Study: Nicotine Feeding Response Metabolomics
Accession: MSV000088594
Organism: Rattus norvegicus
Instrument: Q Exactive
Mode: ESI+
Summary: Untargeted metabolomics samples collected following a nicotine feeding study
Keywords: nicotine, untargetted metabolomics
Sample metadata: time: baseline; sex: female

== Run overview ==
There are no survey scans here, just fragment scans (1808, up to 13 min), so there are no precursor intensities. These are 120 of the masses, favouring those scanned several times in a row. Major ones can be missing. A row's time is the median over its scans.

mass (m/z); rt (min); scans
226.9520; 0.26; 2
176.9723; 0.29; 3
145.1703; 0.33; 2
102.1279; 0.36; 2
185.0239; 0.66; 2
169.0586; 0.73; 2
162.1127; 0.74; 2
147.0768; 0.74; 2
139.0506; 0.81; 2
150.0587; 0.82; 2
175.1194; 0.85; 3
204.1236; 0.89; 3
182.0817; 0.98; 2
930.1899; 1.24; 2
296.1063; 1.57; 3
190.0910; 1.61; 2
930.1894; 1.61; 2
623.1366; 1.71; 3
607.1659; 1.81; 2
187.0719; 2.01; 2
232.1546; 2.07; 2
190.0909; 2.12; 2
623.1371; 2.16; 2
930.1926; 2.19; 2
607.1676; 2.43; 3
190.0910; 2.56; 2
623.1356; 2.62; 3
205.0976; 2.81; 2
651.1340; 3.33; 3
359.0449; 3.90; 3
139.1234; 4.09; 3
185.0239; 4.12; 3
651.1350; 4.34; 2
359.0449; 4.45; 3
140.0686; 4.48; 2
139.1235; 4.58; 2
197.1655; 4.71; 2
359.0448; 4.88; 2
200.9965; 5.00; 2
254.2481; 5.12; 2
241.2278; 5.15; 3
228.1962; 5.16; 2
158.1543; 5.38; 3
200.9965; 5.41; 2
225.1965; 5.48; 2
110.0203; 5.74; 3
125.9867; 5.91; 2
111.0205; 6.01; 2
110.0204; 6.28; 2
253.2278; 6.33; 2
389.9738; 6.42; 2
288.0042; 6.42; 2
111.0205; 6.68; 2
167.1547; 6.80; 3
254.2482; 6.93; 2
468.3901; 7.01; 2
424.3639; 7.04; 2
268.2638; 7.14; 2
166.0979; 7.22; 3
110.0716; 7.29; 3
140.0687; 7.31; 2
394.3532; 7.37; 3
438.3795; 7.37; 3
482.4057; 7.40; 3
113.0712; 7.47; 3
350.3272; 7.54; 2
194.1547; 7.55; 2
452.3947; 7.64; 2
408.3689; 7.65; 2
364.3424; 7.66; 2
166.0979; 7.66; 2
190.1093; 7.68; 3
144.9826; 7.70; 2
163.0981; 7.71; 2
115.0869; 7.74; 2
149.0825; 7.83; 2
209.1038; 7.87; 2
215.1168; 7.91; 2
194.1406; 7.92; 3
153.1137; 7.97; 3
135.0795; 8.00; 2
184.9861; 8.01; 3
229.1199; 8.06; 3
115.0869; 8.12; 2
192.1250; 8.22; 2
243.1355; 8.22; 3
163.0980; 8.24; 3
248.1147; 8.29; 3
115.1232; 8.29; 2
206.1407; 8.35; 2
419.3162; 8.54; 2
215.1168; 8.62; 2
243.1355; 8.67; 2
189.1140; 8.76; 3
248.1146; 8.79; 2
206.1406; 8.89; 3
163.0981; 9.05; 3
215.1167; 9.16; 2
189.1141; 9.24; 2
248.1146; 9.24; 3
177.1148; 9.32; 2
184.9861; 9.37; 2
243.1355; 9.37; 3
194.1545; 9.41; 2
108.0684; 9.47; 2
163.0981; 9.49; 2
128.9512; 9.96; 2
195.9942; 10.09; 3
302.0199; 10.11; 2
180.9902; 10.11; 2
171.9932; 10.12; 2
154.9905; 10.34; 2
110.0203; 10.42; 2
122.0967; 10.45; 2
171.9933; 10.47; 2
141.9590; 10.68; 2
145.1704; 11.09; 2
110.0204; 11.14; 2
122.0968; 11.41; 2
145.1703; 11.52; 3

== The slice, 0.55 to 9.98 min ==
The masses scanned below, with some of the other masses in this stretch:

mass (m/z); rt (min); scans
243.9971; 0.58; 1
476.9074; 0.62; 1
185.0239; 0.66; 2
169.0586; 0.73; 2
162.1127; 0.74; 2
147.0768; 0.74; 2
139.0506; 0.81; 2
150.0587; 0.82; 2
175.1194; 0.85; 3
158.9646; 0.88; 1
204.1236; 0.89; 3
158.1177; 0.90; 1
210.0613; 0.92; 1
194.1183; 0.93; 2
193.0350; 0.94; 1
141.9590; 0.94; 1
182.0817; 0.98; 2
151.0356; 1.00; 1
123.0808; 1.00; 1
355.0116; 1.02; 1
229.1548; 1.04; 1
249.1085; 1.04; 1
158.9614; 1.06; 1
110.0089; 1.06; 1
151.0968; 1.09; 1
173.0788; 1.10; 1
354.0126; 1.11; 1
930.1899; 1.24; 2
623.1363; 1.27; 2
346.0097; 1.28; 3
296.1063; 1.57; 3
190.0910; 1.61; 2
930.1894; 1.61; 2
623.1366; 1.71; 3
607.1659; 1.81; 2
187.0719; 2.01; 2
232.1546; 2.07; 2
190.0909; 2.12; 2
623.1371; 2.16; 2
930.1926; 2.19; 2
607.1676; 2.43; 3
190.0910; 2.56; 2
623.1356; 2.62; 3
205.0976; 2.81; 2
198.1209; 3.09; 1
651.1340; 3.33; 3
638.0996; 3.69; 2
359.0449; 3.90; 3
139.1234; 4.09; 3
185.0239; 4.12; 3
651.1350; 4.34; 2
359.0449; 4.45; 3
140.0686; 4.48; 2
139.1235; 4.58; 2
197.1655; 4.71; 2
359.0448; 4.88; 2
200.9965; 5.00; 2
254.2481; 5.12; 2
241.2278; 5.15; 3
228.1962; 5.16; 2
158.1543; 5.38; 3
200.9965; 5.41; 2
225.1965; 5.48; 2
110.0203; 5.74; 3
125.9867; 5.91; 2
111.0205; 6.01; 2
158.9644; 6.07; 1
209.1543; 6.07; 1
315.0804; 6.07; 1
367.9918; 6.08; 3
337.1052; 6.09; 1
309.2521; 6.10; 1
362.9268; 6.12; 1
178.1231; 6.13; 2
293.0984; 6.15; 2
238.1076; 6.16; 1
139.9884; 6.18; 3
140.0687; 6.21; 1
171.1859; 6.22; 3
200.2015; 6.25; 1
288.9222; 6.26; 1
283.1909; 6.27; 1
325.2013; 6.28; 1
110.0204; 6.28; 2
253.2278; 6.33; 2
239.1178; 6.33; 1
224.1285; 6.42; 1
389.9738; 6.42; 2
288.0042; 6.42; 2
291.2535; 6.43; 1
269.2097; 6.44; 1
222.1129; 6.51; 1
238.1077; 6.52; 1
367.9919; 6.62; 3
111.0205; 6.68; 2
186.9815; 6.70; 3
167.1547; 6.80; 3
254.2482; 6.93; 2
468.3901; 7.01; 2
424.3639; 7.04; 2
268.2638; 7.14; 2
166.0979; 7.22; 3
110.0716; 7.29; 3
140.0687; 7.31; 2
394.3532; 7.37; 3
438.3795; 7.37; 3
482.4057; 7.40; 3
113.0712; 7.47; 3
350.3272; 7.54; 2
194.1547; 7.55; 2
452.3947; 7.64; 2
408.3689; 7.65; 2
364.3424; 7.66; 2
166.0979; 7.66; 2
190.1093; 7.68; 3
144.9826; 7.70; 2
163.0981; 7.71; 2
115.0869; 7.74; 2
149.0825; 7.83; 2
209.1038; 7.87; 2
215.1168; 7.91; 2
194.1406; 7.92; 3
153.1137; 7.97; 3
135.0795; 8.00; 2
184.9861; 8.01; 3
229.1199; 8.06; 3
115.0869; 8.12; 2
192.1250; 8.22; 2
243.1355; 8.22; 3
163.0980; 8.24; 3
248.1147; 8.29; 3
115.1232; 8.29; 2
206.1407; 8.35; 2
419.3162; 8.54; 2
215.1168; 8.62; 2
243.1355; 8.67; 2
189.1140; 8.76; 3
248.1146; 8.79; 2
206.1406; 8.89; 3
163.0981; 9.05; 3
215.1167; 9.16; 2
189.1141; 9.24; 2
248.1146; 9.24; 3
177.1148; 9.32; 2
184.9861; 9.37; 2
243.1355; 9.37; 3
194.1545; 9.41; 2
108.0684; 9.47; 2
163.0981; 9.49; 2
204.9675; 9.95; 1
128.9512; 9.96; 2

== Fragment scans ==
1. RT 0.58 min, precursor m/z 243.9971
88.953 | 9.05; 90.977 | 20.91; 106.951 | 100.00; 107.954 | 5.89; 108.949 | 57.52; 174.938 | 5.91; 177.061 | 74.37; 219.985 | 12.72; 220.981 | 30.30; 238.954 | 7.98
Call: Likely inorganic or metal-containing ion. Estimated probability 0.65.

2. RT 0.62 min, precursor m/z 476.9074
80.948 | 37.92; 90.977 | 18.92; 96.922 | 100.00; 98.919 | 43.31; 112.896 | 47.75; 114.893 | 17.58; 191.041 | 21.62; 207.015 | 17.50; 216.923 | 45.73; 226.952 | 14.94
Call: Likely inorganic or metal-containing ion. Estimated probability 0.65.

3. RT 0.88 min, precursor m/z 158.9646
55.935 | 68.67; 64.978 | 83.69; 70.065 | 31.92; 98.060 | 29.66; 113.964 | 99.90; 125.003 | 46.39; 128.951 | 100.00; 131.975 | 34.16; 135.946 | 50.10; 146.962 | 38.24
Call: Likely salt cluster ion. Estimated probability 0.80.

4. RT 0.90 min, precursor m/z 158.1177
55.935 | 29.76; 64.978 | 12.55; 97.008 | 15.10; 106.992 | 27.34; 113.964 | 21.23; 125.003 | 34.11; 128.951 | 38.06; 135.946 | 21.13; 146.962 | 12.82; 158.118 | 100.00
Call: Ion formula probably C8H16NO2+. Some main peaks are unassigned, so the spectrum may be mixed.

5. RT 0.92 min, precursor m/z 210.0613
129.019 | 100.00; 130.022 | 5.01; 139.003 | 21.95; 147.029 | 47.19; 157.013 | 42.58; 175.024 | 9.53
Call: C6H8O7, seen as [M+NH4]+. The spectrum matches Citric acid, OC(=O)CC(O)(CC(=O)O)C(=O)O (MSI level 2).
Fragment ions:
129.019 = C5H5O4+
147.029 = C5H7O5+ loss of CH5NO2
157.013 = C6H5O5+ loss of 2 H2O + NH3
175.024 = C6H7O6+ loss of H2O + NH3

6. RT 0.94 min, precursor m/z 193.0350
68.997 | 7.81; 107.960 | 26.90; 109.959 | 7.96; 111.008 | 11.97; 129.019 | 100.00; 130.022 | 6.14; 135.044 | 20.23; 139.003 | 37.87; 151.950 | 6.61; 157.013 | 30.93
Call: Comes out with scan 5, and the two masses fit one molecule, C6H8O7, as [M+NH4]+ there and [M+H]+ here. Tentatively Citric acid, O=C(O)CC(O)(CC(=O)O)C(=O)O or a related isomer (C6H8O7, [M+H]+). Estimated probability 0.52.
Fragment ions:
68.997 = C3HO2+
111.008 = C5H3O3+
129.019 = C5H5O4+ loss of CH2O2 + H2O
157.013 = C6H5O5+ loss of 2 H2O
Possible structures for C6H8O7 [M+H]+ (probability):
Citric acid, O=C(O)CC(O)(CC(=O)O)C(=O)O: 0.37
2-(dioxiran-3-ylmethyl)-2-hydroxybutanedioic acid, O=C(O)CC(O)(CC1OO1)C(=O)O: 0.08
2-[(3R)-3,5,5-trihydroxy-2-oxooxolan-3-yl]acetic acid, O=C(O)CC1(O)CC(O)(O)OC1=O: 0.05
2-(1-hydroperoxyethenyl)-2-hydroxybutanedioic acid, C=C(OO)C(O)(CC(=O)O)C(=O)O: 0.04
not listed: 0.46

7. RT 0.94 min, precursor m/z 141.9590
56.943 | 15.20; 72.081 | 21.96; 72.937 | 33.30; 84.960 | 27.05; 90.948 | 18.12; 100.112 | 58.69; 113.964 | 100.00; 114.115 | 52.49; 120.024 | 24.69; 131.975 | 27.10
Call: Likely inorganic or metal-containing ion. Estimated probability 0.80.

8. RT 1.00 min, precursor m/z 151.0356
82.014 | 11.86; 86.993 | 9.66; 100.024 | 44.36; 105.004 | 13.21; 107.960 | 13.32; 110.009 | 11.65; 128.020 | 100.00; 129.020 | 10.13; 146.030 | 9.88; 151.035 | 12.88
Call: Likely magnesium adduct ion: MgC5H7N2O2+. Estimated probability 0.79.

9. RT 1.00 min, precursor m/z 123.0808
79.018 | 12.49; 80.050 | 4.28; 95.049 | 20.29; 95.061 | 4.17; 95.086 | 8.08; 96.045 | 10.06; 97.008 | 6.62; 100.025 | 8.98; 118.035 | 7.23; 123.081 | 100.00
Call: C8H11O+; most likely C8H10O as [M+H]+. No structure assigned.

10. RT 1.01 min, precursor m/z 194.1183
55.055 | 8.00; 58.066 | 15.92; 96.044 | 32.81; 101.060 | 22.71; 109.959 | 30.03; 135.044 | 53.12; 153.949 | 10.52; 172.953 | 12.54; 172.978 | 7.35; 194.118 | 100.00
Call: Ion formula probably C11H16NO2+. Estimated probability 0.88.
Fragment ions:
55.055 = C4H7+
58.066 = C3H8N+
96.044 = C5H6NO+ loss of C6H10O
101.060 = C5H9O2+ loss of C6H7N
135.044 = C8H7O2+ loss of C3H9N
194.118 = C11H16NO2+ (precursor)
Possible structures for C11H16NO2 [M]+ (probability):
(4-carboxyphenyl)methyl-trimethylazanium, C[N+](C)(C)Cc1ccc(C(=O)O)cc1: 0.26
(3-carboxyphenyl)methyl-trimethylazanium, C[N+](C)(C)Cc1cccc(C(=O)O)c1: 0.03
not listed: 0.71

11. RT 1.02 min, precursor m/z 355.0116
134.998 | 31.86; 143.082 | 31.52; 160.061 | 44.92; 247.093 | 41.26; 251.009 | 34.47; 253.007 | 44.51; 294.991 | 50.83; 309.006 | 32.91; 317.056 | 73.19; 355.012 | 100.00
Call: Mass differences fit CH2O2 to 309.006, C2H4O2 to 294.991. Low-mass fragments fit 143.082 C6H11N2O2+.

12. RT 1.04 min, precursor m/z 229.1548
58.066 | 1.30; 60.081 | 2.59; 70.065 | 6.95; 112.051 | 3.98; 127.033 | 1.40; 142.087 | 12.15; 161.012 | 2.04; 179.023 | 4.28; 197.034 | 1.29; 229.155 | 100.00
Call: Ion formula probably C11H21N2O3+. Estimated probability 0.90. Likely class: Carboxylic acids and derivatives.
Fragment ions:
58.066 = C3H8N+
60.081 = C3H10N+
70.065 = C4H8N+
142.087 = C7H12NO2+ loss of C4H9NO
229.155 = C11H21N2O3+ (precursor)

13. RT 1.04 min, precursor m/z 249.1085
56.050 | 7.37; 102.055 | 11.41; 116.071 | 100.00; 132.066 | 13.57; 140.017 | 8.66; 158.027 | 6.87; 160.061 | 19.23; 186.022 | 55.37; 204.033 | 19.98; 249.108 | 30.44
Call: [M+H]+ of C9H16N2O6; best candidate, uncertain: 2-[2-[bis(carboxymethyl)amino]ethyl-methylamino]acetic acid, CN(CCN(CC(=O)O)CC(=O)O)CC(=O)O. Estimated probability 0.56.
Fragment ions:
56.050 = C3H6N+
102.055 = C4H8NO2+
116.071 = C5H10NO2+
132.066 = C5H10NO3+
160.061 = C6H10NO4+ loss of C3H7NO2
249.108 = C9H17N2O6+ (precursor)
Possible structures for C9H16N2O6 [M+H]+ (probability):
2-[2-[bis(carboxymethyl)amino]ethyl-methylamino]acetic acid, CN(CCN(CC(=O)O)CC(=O)O)CC(=O)O: 0.56
not listed: 0.44

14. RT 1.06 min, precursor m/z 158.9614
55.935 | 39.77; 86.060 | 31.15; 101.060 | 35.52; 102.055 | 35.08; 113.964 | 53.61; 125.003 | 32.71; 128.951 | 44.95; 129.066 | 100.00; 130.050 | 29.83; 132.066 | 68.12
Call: Likely salt cluster ion. Estimated probability 0.95.

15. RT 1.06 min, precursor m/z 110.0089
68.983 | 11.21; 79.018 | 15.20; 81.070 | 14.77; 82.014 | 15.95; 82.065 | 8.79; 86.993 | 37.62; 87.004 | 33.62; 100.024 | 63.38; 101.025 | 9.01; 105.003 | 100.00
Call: Likely magnesium adduct ion: MgC3H4NO2+. Estimated probability 0.88.

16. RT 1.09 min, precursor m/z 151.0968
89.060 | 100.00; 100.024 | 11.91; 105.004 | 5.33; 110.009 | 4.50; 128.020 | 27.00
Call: [M+H]+ of C6H14O4, probably Triethylene glycol, OCCOCCOCCO. Estimated probability 0.79. Likely class: Organooxygen compounds.
Fragment ions:
89.060 = C4H9O2+ (*CCOCCO)
Possible structures for C6H14O4 [M+H]+ (probability):
Triethylene glycol, OCCOCCOCCO: 0.79
not listed: 0.21

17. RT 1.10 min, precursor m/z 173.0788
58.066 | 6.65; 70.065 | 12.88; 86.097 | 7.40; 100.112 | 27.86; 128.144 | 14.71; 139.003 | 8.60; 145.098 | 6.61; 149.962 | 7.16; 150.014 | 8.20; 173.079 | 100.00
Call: Elutes with scan 16, and together they fit one molecule, C6H14O4, as [M+H]+ there and [M+Na]+ here. From this scan alone: Low-mass fragments fit 70.065 C4H8N+. Often a marker: 70.065 (proline immonium); isomers are possible.

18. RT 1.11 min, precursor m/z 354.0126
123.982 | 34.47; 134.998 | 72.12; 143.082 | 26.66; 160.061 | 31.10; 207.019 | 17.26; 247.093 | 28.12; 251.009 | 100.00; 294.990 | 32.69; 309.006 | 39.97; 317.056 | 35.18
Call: Likely iron adduct ion: FeC10H15N2O7Na+. Estimated probability 0.53.

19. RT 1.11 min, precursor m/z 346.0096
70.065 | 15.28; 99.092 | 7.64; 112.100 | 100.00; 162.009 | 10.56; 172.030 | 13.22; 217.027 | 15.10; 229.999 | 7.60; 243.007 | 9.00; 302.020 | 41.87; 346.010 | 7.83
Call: Mass differences fit CO2 to 302.020. Low-mass fragments fit 99.092 C5H11N2+, 70.065 C4H8N+. Often a marker: 70.065 (proline immonium); isomers are possible.

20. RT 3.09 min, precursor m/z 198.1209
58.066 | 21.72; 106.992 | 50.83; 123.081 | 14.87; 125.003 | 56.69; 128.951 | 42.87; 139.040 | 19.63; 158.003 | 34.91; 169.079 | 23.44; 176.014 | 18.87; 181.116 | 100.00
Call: Low-mass fragments fit 58.066 C3H8N+.

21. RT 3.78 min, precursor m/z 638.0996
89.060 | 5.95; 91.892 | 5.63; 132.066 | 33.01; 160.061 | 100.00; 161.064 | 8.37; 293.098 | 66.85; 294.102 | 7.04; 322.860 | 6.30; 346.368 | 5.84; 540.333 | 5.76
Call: Low-mass fragments fit 132.066 C5H10NO3+, 89.060 C4H9O2+.

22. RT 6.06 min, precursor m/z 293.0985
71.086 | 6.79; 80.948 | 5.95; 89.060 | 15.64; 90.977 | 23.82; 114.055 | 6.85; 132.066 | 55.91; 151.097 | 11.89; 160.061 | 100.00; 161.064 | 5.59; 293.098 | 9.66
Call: [M+H]+ of C10H16N2O8; best candidate, uncertain: EDTA, O=C(O)CN(CCN(CC(=O)O)CC(=O)O)CC(=O)O. Estimated probability 0.63. Likely class: Carboxylic acids and derivatives.
Fragment ions:
71.086 = C5H11+
89.060 = C4H9O2+
114.055 = C5H8NO2+
132.066 = C5H10NO3+
151.097 = C6H15O4+
160.061 = C6H10NO4+
293.098 = C10H17N2O8+ (precursor)
Possible structures for C10H16N2O8 [M+H]+ (probability):
EDTA, O=C(O)CN(CCN(CC(=O)O)CC(=O)O)CC(=O)O: 0.63
not listed: 0.37

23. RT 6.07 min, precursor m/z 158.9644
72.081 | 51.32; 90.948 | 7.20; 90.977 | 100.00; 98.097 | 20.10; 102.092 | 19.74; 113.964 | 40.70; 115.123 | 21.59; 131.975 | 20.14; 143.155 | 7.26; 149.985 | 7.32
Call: Likely salt cluster ion. This scan alone may not settle the call. Estimated probability 0.78.

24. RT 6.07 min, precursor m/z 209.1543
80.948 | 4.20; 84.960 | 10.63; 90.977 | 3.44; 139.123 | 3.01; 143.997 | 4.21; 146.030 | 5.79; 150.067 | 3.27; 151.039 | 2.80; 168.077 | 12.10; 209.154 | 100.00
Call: Low-mass fragments fit 139.123 C8H15N2+.

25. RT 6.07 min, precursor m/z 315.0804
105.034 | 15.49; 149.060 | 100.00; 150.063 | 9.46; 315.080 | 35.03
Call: [M+Na]+ of C10H16N2O8, probably EDTA, O=C(O)CN(CCN(CC(=O)O)CC(=O)O)CC(=O)O. Estimated probability 0.86. Likely class: Carboxylic acids and derivatives. Another ion of the same compound would help confirm this.
Fragment ions:
105.034 = C7H5O+
149.060 = C9H9O2+
315.080 = C10H16N2NaO8+ (precursor)

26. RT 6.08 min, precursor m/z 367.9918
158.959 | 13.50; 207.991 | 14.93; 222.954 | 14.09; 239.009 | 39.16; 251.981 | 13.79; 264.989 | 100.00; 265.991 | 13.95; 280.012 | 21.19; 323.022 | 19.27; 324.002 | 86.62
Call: Likely metal adduct ion. Estimated probability 0.78.

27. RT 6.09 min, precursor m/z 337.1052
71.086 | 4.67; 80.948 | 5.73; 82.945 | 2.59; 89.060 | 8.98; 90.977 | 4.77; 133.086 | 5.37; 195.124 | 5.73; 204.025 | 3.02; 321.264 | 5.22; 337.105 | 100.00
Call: Ion formula probably C18H18NaO5+. Another ion of the same compound would help confirm this.

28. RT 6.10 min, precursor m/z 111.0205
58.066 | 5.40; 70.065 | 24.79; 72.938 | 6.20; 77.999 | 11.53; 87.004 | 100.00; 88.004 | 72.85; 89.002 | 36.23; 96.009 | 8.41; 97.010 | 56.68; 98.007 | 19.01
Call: No annotation.

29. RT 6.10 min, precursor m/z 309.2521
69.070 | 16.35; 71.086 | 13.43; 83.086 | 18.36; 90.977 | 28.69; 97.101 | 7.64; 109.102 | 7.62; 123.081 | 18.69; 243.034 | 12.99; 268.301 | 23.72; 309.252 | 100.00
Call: Low-mass fragments fit 123.081 C8H11O+, 109.102 C8H13+, 97.101 C7H13+, 83.086 C6H11+, 71.086 C5H11+, 69.070 C5H9+.

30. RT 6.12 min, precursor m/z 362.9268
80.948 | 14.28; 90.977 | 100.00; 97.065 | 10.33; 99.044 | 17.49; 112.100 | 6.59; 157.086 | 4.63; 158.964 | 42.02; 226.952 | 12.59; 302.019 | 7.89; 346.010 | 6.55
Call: Likely salt cluster ion. Estimated probability 0.80.

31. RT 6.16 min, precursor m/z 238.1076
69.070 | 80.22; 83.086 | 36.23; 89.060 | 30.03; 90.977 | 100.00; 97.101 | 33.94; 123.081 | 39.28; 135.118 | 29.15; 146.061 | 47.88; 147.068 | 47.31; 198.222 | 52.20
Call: Low-mass fragments fit 135.118 C10H15+, 123.081 C8H11O+, 97.101 C7H13+, 89.060 C4H9O2+, 83.086 C6H11+, 69.070 C5H9+. Often a marker: 89.060 (polyethylene glycol unit); isomers are possible.

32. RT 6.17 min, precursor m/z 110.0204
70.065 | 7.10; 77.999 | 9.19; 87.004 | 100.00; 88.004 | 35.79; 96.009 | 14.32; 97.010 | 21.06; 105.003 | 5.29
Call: Likely inorganic or metal-containing ion. Estimated probability 0.91.

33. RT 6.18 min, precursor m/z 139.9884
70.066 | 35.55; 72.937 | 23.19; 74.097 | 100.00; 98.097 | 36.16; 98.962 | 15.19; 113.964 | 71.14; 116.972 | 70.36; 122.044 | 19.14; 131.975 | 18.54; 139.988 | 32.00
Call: Likely inorganic or metal-containing ion. This scan alone may not settle the call. Estimated probability 0.78.

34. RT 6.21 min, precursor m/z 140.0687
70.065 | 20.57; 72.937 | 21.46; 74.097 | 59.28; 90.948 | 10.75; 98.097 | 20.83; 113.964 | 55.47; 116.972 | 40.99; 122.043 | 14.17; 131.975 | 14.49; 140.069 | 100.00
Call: Low-mass fragments fit 70.065 C4H8N+. Often a marker: 70.065 (proline immonium); isomers are possible.

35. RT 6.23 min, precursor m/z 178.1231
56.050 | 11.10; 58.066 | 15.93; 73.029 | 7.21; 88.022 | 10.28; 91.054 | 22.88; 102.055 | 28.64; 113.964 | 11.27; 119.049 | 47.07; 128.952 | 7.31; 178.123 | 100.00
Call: Composition C11H16NO+; not identified further. This scan alone may not settle the call. Estimated probability 0.98.
Fragment ions:
56.050 = C3H6N+
58.066 = C3H8N+
91.054 = C7H7+ loss of C4H9NO
119.049 = C8H7O+ loss of C3H9N
178.123 = C11H16NO+ (precursor)
Possible structures for C11H16NO [M]+ (probability):
trimethyl(phenacyl)azanium, C[N+](C)(C)CC(=O)c1ccccc1: 0.23
(2-formylphenyl)methyl-trimethylazanium, C[N+](C)(C)Cc1ccccc1C=O: 0.18
(3-formylphenyl)methyl-trimethylazanium, C[N+](C)(C)Cc1cccc(C=O)c1: 0.12
[(E)-2-(4-hydroxyphenyl)ethenyl]-trimethylazanium, C[N+](C)(C)C=Cc1ccc(O)cc1: 0.11
(4-formylphenyl)methyl-trimethylazanium, C[N+](C)(C)Cc1ccc(C=O)cc1: 0.04
not listed: 0.32

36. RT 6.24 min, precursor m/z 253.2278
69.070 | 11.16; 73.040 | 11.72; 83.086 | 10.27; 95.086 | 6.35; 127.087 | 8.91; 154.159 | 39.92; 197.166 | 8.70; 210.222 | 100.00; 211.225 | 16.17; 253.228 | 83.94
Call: Ion formula probably C15H29N2O+. Estimated probability 0.68.
Fragment ions:
69.070 = C5H9+
73.040 = C2H5N2O+
83.086 = C6H11+
95.086 = C7H11+
127.087 = C6H11N2O+
154.159 = C10H20N+ loss of C5H9NO
197.166 = C11H21N2O+ loss of C4H8
210.222 = C14H28N+ loss of HNCO
253.228 = C15H29N2O+ (precursor)

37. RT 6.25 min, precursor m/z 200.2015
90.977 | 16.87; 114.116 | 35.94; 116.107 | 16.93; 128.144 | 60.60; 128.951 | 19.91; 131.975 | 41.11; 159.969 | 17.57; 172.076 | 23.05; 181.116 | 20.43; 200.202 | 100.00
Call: Composition C12H26NO+; not identified further. This scan alone may not settle the call. Some main peaks are unassigned, so the spectrum may be mixed.

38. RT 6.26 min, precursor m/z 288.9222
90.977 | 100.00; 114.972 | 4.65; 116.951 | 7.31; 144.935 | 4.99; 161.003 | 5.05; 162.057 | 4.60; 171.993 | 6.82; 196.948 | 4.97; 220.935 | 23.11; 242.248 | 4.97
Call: Likely inorganic or metal-containing ion. Estimated probability 0.65.

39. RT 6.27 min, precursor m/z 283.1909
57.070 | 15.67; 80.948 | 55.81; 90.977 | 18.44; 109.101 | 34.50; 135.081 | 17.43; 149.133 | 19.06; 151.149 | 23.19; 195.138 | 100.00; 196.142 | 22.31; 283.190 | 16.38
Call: C16H27O4+; most likely C16H26O4 as [M+H]+. No structure assigned. Estimated probability 0.84.
Fragment ions:
57.070 = C4H9+
109.101 = C8H13+
135.081 = C9H11O+
149.133 = C11H17+
151.149 = C11H19+
195.138 = C12H19O2+ loss of C4H8O2
283.190 = C16H27O4+ (precursor)

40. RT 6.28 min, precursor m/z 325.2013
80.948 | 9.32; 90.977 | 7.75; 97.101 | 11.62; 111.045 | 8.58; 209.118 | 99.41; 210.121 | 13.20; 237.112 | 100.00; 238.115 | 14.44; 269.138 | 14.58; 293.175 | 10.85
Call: C18H29O5+; most likely C18H28O5 as [M+H]+. No structure assigned. This scan alone may not settle the call. Estimated probability 0.71.
Fragment ions:
97.101 = C7H13+
111.045 = C6H7O2+
209.118 = C12H17O3+
237.112 = C13H17O4+ loss of C5H12O
269.138 = C14H21O5+ loss of C4H8
293.175 = C17H25O4+ loss of CH4O

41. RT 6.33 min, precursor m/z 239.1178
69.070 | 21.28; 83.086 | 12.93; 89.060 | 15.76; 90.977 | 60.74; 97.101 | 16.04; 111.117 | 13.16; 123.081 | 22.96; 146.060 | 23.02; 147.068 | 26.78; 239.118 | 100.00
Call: Ion formula probably C15H15N2O+. The call may need more than this one scan.

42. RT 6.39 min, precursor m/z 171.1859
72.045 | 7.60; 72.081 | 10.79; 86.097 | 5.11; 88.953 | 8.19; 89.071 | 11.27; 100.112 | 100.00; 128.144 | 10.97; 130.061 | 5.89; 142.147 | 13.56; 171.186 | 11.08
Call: C10H23N2+; most likely C10H22N2 as [M+H]+. No structure assigned. Estimated probability 0.89.
Fragment ions:
72.081 = C4H10N+ loss of C6H13N
86.097 = C5H12N+ loss of C5H11N
100.112 = C6H14N+ loss of C4H9N
128.144 = C8H18N+ loss of C2H5N
171.186 = C10H23N2+ (precursor)

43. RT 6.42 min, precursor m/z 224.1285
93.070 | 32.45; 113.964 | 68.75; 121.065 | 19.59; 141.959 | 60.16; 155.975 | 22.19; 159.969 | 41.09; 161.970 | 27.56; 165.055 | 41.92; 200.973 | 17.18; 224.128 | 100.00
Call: Composition C12H18NO3+; not identified further. This scan alone may not settle the call. Some main peaks are unassigned, so the spectrum may be mixed.

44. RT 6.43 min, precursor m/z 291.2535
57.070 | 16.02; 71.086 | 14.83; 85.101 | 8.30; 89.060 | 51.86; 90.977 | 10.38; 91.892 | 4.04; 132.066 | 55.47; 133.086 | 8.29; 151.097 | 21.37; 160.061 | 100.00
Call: Composition C16H35O4+; not identified further. Some main peaks are unassigned, so the spectrum may be mixed.

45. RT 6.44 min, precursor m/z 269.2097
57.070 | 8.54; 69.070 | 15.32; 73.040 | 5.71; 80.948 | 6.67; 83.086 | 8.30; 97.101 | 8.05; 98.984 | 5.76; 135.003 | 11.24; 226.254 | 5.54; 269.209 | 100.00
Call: Ion formula probably C14H30NaO3+. Another ion of the same compound would help confirm this.

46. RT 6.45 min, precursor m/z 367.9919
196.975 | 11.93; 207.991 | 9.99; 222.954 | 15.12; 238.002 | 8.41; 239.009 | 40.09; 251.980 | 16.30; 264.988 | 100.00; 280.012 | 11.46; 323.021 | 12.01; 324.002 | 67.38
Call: Likely metal adduct ion. Estimated probability 0.78.

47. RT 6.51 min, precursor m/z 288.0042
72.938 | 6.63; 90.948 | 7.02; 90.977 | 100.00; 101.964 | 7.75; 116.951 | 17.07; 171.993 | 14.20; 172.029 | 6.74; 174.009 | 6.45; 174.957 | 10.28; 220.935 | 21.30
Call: Likely inorganic or metal-containing ion. Estimated probability 0.80.

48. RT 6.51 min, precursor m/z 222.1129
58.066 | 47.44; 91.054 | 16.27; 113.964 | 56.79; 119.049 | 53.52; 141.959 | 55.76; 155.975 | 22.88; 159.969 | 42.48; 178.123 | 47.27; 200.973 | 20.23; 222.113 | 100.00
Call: Ion formula probably C12H16NO3+.

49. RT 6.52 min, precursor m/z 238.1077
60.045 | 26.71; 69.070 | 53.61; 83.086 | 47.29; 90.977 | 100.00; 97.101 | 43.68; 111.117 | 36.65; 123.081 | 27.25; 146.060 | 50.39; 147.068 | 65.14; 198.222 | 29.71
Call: Ion formula probably C12H16NO4+. The call may need more than this one scan. Estimated probability 0.73.
Fragment ions:
60.045 = C2H6NO+
69.070 = C5H9+
83.086 = C6H11+
97.101 = C7H13+
123.081 = C8H11O+
146.060 = C9H8NO+ loss of C3H8O3
147.068 = C9H9NO+•

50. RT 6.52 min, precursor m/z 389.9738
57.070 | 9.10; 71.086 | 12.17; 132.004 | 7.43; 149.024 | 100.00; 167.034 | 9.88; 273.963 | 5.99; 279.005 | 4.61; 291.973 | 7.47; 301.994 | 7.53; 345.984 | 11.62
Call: Mass differences fit CO2 to 345.984. Low-mass fragments fit 71.086 C5H11+, 57.070 C4H9+.

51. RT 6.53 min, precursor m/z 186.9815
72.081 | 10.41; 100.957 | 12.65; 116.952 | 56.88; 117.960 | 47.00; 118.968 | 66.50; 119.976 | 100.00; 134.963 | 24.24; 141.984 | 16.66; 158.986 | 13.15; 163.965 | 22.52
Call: Likely inorganic or metal-containing ion. Estimated probability 0.80.

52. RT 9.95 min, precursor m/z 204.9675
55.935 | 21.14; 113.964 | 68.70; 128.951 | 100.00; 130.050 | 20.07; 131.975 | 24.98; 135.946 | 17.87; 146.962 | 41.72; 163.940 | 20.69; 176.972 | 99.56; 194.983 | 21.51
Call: Likely inorganic or metal-containing ion. Estimated probability 0.80.

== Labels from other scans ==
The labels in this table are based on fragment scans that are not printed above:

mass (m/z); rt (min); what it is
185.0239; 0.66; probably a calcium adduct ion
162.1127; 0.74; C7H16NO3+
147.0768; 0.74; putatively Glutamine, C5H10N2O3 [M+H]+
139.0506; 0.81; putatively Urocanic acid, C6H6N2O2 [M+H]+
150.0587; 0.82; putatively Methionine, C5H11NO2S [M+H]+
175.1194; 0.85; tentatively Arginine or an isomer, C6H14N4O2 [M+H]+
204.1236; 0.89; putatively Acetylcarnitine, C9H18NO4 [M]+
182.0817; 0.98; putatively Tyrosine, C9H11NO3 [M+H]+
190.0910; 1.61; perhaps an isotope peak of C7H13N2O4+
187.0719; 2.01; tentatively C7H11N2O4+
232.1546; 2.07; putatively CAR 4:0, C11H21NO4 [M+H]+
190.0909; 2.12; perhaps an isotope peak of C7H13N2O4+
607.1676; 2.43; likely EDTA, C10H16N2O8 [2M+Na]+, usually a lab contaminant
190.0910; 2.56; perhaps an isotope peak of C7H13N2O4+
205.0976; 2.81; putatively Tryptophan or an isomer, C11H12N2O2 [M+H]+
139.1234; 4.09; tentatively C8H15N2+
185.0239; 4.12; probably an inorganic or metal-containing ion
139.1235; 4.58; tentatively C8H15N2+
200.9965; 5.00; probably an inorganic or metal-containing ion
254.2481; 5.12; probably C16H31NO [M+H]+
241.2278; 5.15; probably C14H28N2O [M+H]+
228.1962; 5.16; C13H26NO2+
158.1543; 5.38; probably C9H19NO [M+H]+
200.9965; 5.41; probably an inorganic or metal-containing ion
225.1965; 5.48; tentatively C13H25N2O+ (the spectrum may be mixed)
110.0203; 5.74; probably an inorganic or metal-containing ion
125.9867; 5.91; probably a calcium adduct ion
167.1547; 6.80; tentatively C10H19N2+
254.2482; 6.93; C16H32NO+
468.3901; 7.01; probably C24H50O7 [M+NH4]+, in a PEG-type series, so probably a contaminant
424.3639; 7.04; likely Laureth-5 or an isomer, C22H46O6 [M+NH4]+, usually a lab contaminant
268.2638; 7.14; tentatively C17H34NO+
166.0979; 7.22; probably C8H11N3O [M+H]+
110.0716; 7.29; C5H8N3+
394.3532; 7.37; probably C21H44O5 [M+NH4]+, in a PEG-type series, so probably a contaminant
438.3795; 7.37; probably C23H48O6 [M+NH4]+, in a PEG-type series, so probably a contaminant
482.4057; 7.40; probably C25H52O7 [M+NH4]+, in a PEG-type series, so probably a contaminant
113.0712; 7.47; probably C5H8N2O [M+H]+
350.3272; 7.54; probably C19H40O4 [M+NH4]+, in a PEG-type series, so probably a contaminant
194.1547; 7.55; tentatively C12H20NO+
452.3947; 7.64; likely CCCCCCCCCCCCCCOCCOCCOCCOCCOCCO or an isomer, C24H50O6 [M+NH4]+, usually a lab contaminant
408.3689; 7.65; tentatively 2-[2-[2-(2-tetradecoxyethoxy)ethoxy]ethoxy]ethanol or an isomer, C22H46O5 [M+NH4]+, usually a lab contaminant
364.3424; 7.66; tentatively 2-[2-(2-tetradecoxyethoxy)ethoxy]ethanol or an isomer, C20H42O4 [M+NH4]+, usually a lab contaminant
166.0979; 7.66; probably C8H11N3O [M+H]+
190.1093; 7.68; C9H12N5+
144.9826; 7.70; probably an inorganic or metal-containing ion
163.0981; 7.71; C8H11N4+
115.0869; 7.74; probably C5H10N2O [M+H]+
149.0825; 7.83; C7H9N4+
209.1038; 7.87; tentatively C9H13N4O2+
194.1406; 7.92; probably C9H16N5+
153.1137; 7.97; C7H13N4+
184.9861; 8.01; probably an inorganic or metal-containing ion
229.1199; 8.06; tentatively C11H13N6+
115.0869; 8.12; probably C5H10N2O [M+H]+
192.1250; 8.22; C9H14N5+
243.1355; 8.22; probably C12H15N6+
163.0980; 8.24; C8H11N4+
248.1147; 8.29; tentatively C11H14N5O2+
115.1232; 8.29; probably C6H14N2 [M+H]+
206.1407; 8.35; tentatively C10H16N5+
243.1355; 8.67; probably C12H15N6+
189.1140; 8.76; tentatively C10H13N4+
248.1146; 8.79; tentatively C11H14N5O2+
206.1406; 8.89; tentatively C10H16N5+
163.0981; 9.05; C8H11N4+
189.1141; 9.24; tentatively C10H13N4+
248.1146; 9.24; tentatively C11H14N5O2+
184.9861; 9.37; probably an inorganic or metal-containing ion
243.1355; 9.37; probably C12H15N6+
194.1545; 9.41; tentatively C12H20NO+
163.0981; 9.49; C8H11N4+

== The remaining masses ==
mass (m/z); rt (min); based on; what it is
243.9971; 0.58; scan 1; probably an inorganic or metal-containing ion
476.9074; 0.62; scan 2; probably an inorganic or metal-containing ion
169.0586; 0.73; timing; probably [M+Na]+ of the molecule that gives 147.0768 (putatively Glutamine)
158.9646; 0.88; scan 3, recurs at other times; probably a salt cluster ion (perhaps background, or a peak's tail)
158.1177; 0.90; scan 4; tentatively C8H16NO2+ (the spectrum may be mixed)
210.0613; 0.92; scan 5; putatively Citric acid, C6H8O7 [M+NH4]+
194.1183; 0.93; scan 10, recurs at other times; tentatively C11H16NO2+ (perhaps background, or a peak's tail)
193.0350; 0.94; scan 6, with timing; probably [M+H]+ of the molecule that gives 210.0613 (putatively Citric acid)
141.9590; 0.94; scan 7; probably an inorganic or metal-containing ion
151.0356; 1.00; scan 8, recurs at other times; probably a magnesium adduct ion (perhaps background, or a peak's tail)
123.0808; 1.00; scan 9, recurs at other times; probably C8H10O [M+H]+ (perhaps background, or a peak's tail)
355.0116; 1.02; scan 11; not assigned
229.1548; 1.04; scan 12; tentatively C11H21N2O3+
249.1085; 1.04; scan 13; tentatively 2-[2-[bis(carboxymethyl)amino]ethyl-methylamino]acetic acid, C9H16N2O6 [M+H]+, usually a lab contaminant
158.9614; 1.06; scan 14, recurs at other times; probably a salt cluster ion (perhaps background, or a peak's tail)
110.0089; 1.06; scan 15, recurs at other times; probably a magnesium adduct ion (perhaps background, or a peak's tail)
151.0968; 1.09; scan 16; likely Triethylene glycol, C6H14O4 [M+H]+, usually a lab contaminant
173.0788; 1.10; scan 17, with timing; probably [M+Na]+ of the molecule that gives 151.0968 (likely Triethylene glycol), usually a lab contaminant
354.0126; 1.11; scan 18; probably an iron adduct ion
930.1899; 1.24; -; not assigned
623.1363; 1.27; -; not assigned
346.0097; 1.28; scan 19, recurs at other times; not assigned (perhaps background, or a peak's tail)
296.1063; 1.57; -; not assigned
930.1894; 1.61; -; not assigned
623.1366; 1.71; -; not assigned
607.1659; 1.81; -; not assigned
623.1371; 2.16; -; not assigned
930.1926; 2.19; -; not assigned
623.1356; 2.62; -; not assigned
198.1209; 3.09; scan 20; not assigned
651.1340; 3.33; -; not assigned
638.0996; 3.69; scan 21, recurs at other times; not assigned (perhaps background, or a peak's tail)
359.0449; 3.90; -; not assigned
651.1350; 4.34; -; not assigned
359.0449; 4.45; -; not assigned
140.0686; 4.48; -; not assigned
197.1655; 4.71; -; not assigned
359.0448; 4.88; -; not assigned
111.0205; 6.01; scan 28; not assigned
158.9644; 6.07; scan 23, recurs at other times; probably a salt cluster ion (perhaps background, or a peak's tail)
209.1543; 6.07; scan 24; not assigned
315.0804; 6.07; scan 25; likely EDTA, C10H16N2O8 [M+Na]+, usually a lab contaminant
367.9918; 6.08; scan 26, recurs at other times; probably a metal adduct ion (perhaps background, or a peak's tail)
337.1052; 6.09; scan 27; tentatively C18H18NaO5+
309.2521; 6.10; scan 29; not assigned
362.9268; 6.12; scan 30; probably a salt cluster ion
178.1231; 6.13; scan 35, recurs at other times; probably C11H16NO+ (perhaps background, or a peak's tail)
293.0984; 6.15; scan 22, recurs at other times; tentatively EDTA, C10H16N2O8 [M+H]+, usually a lab contaminant (perhaps background, or a peak's tail)
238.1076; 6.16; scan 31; not assigned
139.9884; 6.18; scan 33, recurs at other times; probably an inorganic or metal-containing ion (perhaps background, or a peak's tail)
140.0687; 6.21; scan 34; not assigned
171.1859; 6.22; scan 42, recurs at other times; probably C10H22N2 [M+H]+ (perhaps background, or a peak's tail)
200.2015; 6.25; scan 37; probably C12H26NO+ (the spectrum may be mixed)
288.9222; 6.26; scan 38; probably an inorganic or metal-containing ion
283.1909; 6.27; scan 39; probably C16H26O4 [M+H]+
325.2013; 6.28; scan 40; probably C18H28O5 [M+H]+
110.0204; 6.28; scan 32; probably an inorganic or metal-containing ion
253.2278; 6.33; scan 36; tentatively C15H29N2O+
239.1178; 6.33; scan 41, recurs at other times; tentatively C15H15N2O+ (perhaps background, or a peak's tail)
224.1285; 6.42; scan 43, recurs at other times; probably C12H18NO3+ (the spectrum may be mixed) (perhaps background, or a peak's tail)
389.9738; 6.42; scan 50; not assigned
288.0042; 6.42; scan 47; probably an inorganic or metal-containing ion
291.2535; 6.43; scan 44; probably C16H35O4+ (the spectrum may be mixed)
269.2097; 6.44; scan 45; tentatively C14H30NaO3+
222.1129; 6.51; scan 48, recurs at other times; tentatively C12H16NO3+ (perhaps background, or a peak's tail)
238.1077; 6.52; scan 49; tentatively C12H16NO4+
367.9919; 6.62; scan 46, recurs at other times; probably a metal adduct ion (perhaps background, or a peak's tail)
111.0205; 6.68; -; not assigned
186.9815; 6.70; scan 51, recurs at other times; probably an inorganic or metal-containing ion (perhaps background, or a peak's tail)
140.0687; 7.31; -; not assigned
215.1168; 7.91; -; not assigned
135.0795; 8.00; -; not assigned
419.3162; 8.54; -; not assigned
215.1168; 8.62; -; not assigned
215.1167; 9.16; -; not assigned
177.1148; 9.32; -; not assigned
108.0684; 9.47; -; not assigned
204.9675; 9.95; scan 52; probably an inorganic or metal-containing ion
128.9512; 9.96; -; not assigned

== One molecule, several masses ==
- At 0.74 min, 2 masses probably come from one molecule, putatively Glutamine (C5H10N2O3): 147.0768 [M+H]+ and 169.0586 [M+Na]+.
- At 0.92 min, 2 masses probably come from one molecule, putatively Citric acid (C6H8O7): 210.0613 [M+NH4]+ and 193.0350 [M+H]+.
- At 1.09 min, 2 masses probably come from one molecule, likely Triethylene glycol (C6H14O4), usually a lab contaminant: 151.0968 [M+H]+ and 173.0788 [M+Na]+.